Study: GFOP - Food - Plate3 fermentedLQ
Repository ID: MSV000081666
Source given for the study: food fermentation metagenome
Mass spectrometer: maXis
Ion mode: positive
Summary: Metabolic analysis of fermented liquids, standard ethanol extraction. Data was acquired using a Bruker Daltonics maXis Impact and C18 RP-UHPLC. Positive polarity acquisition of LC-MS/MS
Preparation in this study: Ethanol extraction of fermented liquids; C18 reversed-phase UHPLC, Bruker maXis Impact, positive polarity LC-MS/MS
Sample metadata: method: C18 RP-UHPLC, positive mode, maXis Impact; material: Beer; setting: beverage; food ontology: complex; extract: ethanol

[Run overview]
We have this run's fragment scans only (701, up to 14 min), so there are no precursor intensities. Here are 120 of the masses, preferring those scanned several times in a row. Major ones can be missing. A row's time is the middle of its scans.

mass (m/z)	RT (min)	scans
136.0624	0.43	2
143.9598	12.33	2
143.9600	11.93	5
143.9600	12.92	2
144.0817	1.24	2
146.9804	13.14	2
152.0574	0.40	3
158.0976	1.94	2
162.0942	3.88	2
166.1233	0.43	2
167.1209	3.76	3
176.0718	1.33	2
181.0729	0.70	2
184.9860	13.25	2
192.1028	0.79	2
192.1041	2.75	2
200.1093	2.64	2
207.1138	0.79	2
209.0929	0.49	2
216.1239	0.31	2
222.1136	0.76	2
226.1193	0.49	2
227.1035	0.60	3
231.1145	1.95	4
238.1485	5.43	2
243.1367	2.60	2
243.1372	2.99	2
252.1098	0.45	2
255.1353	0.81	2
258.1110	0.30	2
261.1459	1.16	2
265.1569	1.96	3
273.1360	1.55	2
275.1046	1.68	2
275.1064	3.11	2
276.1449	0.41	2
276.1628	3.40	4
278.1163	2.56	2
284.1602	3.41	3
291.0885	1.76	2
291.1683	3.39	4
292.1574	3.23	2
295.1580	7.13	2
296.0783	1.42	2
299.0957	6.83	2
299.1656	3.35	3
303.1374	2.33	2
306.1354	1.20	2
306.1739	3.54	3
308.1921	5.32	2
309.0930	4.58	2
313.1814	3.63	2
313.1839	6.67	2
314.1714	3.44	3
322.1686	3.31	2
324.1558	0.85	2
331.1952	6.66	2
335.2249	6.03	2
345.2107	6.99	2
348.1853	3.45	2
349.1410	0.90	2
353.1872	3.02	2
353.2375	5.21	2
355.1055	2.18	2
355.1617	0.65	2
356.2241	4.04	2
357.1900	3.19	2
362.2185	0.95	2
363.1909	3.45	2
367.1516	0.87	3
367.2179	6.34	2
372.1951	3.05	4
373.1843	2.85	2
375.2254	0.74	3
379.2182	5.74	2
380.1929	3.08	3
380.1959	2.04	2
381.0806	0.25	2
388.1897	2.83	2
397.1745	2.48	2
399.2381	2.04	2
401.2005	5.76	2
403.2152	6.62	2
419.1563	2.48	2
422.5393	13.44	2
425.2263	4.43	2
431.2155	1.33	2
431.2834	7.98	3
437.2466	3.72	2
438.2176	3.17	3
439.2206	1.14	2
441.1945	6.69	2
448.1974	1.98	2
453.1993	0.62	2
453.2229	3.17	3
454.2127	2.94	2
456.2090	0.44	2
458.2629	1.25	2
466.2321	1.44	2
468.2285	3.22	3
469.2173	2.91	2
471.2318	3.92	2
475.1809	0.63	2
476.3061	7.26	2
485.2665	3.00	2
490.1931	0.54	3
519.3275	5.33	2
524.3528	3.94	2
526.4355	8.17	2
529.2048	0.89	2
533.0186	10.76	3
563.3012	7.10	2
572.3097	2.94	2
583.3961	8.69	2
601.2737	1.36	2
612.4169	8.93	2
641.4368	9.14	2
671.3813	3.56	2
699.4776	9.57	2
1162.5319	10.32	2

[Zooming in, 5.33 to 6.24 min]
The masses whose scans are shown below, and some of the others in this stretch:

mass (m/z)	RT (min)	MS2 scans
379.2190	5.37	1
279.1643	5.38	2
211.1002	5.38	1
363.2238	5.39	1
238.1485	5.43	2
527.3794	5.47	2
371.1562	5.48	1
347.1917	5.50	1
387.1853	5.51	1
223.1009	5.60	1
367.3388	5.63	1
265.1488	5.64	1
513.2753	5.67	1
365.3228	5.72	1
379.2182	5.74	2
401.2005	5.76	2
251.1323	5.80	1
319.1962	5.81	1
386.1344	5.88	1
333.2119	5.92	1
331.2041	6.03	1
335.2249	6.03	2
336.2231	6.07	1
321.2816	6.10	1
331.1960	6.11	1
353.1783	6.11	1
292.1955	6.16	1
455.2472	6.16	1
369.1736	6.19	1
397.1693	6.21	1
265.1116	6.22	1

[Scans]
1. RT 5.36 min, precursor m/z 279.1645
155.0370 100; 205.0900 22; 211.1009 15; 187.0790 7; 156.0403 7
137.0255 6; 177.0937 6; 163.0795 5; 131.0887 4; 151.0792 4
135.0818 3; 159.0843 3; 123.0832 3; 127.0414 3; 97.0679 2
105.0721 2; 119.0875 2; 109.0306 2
Neutral losses: C5H8 to 211.1009. Ranked ion formulas (unconfirmed): C13H27O4S+, score 0.86. Top candidate: [M+H]+ of C13H26O4S. Under C13H27O4S+: fragment formulas: 211.1009 C8H19O4S+, 205.0900 C9H17O3S+, 163.0795 C7H15O2S+, 155.0370 C4H11O4S+. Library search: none.

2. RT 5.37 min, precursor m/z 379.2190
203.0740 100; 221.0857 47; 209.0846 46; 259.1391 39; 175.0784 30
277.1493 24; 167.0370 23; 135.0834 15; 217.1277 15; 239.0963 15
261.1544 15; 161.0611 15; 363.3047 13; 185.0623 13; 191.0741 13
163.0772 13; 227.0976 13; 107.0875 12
Fragments with one fitting formula: 107.0875 C8H11+. Formula: undetermined. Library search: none.

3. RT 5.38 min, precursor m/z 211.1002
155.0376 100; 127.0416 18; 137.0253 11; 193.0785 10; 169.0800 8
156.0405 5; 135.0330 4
Neutral losses: C4H8 to 155.0376. Ranked ion formulas (unconfirmed): C12H11N4+, score 0.12. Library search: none.

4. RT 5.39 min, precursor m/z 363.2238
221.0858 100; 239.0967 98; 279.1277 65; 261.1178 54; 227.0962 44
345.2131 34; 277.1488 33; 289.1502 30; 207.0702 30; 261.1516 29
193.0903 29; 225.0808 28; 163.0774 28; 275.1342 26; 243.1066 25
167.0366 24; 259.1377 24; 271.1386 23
Neutral losses: H2O to 345.2131. Ranked ion formulas (unconfirmed): C18H35O5S+, score 0.11. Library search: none.

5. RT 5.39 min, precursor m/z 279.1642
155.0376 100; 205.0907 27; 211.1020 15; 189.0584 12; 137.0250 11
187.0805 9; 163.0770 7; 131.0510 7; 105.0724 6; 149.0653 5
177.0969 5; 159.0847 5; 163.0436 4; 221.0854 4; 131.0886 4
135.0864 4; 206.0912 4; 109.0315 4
Neutral losses: C5H8 to 211.1020. Ranked ion formulas (unconfirmed): C13H27O4S+, score 0.25. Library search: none.

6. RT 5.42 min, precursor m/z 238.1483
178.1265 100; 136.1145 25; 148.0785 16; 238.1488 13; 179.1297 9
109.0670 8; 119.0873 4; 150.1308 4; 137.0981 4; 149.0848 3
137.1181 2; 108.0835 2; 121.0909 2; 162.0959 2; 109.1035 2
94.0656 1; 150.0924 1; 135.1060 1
Neutral losses: C2H4O2 to 178.1265. Fragments with one fitting formula: 136.1145 C9H14N+. Ranked ion formulas (unconfirmed): C10H24NO3S+, score 0.18. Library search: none.

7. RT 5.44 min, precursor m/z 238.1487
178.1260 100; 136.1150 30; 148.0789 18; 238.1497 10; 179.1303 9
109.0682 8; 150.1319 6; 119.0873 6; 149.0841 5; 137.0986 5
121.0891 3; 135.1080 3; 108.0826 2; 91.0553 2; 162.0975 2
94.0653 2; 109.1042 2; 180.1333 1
Neutral losses: C2H4O2 to 178.1260. Formula: undetermined. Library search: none.

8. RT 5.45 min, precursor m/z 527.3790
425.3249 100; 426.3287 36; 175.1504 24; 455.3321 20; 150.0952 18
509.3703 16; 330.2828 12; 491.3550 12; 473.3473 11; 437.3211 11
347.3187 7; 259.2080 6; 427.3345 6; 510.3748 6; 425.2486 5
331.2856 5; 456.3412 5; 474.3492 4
Neutral losses: H2O to 509.3703, 2 H2O to 491.3550, 3 H2O to 473.3473. Formula: undetermined. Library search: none.

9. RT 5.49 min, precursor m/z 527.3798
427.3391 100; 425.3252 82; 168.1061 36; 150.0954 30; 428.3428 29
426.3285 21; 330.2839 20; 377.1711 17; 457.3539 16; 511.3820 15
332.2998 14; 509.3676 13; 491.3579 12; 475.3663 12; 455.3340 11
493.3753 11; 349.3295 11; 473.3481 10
Neutral losses: H2O to 509.3676, 2 H2O to 491.3579. Formula: undetermined. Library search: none.

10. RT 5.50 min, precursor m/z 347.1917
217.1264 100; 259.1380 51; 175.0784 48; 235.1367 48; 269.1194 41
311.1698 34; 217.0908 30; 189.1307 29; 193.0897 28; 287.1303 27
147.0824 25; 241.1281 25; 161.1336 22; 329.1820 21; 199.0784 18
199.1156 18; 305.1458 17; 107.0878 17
Neutral losses: H2O to 329.1820, 2 H2O to 311.1698, C3H6 to 305.1458. Fragments with one fitting formula: 161.1336 C12H17+. Formula: undetermined. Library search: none.

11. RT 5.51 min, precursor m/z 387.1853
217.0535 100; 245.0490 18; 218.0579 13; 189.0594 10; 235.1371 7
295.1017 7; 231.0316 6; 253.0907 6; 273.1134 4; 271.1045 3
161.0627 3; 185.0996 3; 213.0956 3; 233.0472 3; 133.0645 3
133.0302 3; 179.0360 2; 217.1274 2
Ranked ion formulas (unconfirmed): C20H24FN4O3+, score 0.10. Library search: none.

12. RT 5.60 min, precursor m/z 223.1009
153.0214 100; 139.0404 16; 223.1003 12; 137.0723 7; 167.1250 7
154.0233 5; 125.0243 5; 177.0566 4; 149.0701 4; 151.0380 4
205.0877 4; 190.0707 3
Ranked ion formulas (unconfirmed): C9H19O4S+, score 0.13. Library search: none.

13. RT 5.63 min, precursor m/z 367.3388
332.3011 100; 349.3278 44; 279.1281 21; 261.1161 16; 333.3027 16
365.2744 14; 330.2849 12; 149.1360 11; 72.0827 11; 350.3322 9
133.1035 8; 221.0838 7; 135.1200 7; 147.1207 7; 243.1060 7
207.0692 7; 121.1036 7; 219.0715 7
Neutral losses: H2O to 349.3278, H2O + NH3 to 332.3011. Fragments with one fitting formula: 121.1036 C9H13+, 72.0827 C4H10N+. Formula: undetermined. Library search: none.

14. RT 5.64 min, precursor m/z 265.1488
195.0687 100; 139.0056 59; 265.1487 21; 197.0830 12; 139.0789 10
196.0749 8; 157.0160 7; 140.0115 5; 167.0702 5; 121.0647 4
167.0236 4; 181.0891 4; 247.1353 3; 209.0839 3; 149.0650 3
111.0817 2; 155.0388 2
Ranked ion formulas (unconfirmed): C12H25O4S+, score 0.37; C15H22ClN2+, score 0.12. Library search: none.

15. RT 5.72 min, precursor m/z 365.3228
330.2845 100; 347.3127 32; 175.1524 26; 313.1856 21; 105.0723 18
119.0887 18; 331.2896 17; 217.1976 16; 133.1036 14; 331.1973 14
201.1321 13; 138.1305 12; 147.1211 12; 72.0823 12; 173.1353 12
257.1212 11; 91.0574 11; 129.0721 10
Neutral losses: H2O to 347.3127, H2O + NH3 to 330.2845. Fragments with one fitting formula: 72.0823 C4H10N+. Formula: undetermined. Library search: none.

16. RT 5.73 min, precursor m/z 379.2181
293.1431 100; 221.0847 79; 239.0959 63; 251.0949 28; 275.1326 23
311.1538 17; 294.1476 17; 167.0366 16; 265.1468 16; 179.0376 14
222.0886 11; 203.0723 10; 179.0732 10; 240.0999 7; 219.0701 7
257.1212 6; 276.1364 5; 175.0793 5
Likely formula C21H30O6 ([M+H]+, ion C21H31O6+).

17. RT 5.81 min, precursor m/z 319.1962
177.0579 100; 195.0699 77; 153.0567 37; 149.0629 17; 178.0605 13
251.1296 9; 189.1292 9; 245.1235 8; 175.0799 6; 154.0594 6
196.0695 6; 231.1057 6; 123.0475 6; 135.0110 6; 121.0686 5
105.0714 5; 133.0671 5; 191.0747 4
Fragments with one fitting formula: 105.0714 C8H9+. Ranked ion formulas (unconfirmed): C16H31O4S+, score 0.28. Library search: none.

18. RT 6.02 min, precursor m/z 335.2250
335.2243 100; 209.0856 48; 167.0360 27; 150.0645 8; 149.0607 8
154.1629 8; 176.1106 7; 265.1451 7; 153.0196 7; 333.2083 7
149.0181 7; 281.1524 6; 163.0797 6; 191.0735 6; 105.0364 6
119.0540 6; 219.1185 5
Tentative composition C20H31O4+. A better scan would help confirm this.

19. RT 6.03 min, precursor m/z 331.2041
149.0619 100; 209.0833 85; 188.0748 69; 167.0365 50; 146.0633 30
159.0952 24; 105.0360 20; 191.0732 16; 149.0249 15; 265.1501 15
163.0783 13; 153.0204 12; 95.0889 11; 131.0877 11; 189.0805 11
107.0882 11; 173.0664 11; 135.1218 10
Tentative composition C19H27N2O3+. The call may need more than this one scan. Much of the strong signal is not assigned to this ion.

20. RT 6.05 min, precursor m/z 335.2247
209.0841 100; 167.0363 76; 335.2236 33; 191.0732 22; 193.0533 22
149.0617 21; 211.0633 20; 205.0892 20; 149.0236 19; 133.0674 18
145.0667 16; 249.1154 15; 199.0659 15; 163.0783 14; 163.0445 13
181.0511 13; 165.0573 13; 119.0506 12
Tentative composition C20H31O4+.
Fragment ions: m/z 335.2236 C20H31O4+ precursor | m/z 249.1154 C14H17O4+ (C6H14 lost) | m/z 209.0841 C11H13O4+ | m/z 205.0892 C12H13O3+ | m/z 191.0732 C11H11O3+ | m/z 181.0511 C9H9O4+ | m/z 167.0363 C8H7O4+ | m/z 165.0573 C9H9O3+ | m/z 149.0617 C9H9O2+ | m/z 149.0236 C8H5O3+ | m/z 145.0667 C10H9O+ | m/z 119.0506 C8H7O+

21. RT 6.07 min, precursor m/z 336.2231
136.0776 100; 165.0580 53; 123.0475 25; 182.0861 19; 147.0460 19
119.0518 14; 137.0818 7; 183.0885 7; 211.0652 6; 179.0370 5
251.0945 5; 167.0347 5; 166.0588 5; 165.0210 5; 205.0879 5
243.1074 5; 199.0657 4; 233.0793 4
[M+H]+ of C19H29NO4, probably C10:0 N-Acyl Tyrosine, CCCCCCCCCC(=O)NC(Cc1ccc(O)cc1)C(=O)O. Class: Carboxylic acids and derivatives.
Ranked candidates for C19H29NO4 [M+H]+: C10:0 N-Acyl Tyrosine, CCCCCCCCCC(=O)NC(Cc1ccc(O)cc1)C(=O)O: 0.74 | none of these: 0.26
Fragment ions: m/z 205.0879 C12H13O3+ | m/z 167.0347 C8H7O4+ | m/z 165.0210 C8H5O4+ | m/z 147.0460 C9H7O2+ | m/z 136.0776 C8H10NO+ tyrosine immonium

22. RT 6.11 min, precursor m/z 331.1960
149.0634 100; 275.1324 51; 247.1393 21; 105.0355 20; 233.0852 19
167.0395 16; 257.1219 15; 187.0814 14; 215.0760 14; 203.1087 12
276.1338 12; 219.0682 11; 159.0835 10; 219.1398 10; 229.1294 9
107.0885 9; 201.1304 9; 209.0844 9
Neutral losses: C4H8 to 275.1324. Ranked ion formulas (unconfirmed): C17H31O4S+, score 0.29. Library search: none.

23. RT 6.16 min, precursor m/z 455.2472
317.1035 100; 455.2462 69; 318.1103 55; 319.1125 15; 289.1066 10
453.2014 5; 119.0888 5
Tentative composition C25H36NaO6+.

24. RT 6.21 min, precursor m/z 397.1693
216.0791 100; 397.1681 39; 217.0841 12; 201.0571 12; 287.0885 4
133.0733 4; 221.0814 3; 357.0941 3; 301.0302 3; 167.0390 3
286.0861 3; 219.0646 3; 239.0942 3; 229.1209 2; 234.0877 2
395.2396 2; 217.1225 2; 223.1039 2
[M+Na]+ of C21H26O6, probably C=CCc1cc(OC)c(OC(C)C(O)c2ccc(O)c(OC)c2)c(OC)c1.
Ranked candidates for C21H26O6 [M+Na]+: C=CCc1cc(OC)c(OC(C)C(O)c2ccc(O)c(OC)c2)c(OC)c1: 0.76 | none of these: 0.24
Fragment ions: m/z 397.1681 C21H26NaO6+ precursor | m/z 201.0571 C12H9O3+

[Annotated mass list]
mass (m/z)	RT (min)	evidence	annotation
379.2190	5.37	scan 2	unlabelled
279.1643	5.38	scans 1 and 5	unlabelled
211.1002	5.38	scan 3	unlabelled
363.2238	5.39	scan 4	unlabelled
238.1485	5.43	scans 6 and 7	unlabelled
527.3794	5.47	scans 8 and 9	unlabelled
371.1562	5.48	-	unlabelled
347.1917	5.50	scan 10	unlabelled
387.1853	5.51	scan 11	unlabelled
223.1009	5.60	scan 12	unlabelled
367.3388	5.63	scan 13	unlabelled
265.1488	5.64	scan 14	unlabelled
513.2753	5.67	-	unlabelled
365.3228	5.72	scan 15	unlabelled
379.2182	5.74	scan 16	probably C21H30O6 [M+H]+
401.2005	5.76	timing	probably [M+Na]+ of the molecule that gives 379.2182 (C21H30O6)
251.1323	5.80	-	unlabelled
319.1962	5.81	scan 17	unlabelled
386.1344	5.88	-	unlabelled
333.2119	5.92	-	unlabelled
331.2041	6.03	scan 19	tentatively C19H27N2O3+ (the spectrum may be mixed)
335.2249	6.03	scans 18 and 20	tentatively C20H31O4+
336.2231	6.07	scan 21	likely C10:0 N-Acyl Tyrosine, C19H29NO4 [M+H]+
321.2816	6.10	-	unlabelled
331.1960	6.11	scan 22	unlabelled
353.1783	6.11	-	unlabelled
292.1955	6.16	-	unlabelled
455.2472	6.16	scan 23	tentatively C25H36NaO6+
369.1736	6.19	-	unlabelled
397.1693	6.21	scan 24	likely C=CCc1cc(OC)c(OC(C)C(O)c2ccc(O)c(OC)c2)c(OC)c1, C21H26O6 [M+Na]+
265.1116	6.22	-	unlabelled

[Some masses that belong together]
- At 5.74 min, 2 masses probably come from one molecule, C21H30O6: 379.2182 [M+H]+ and 401.2005 [M+Na]+.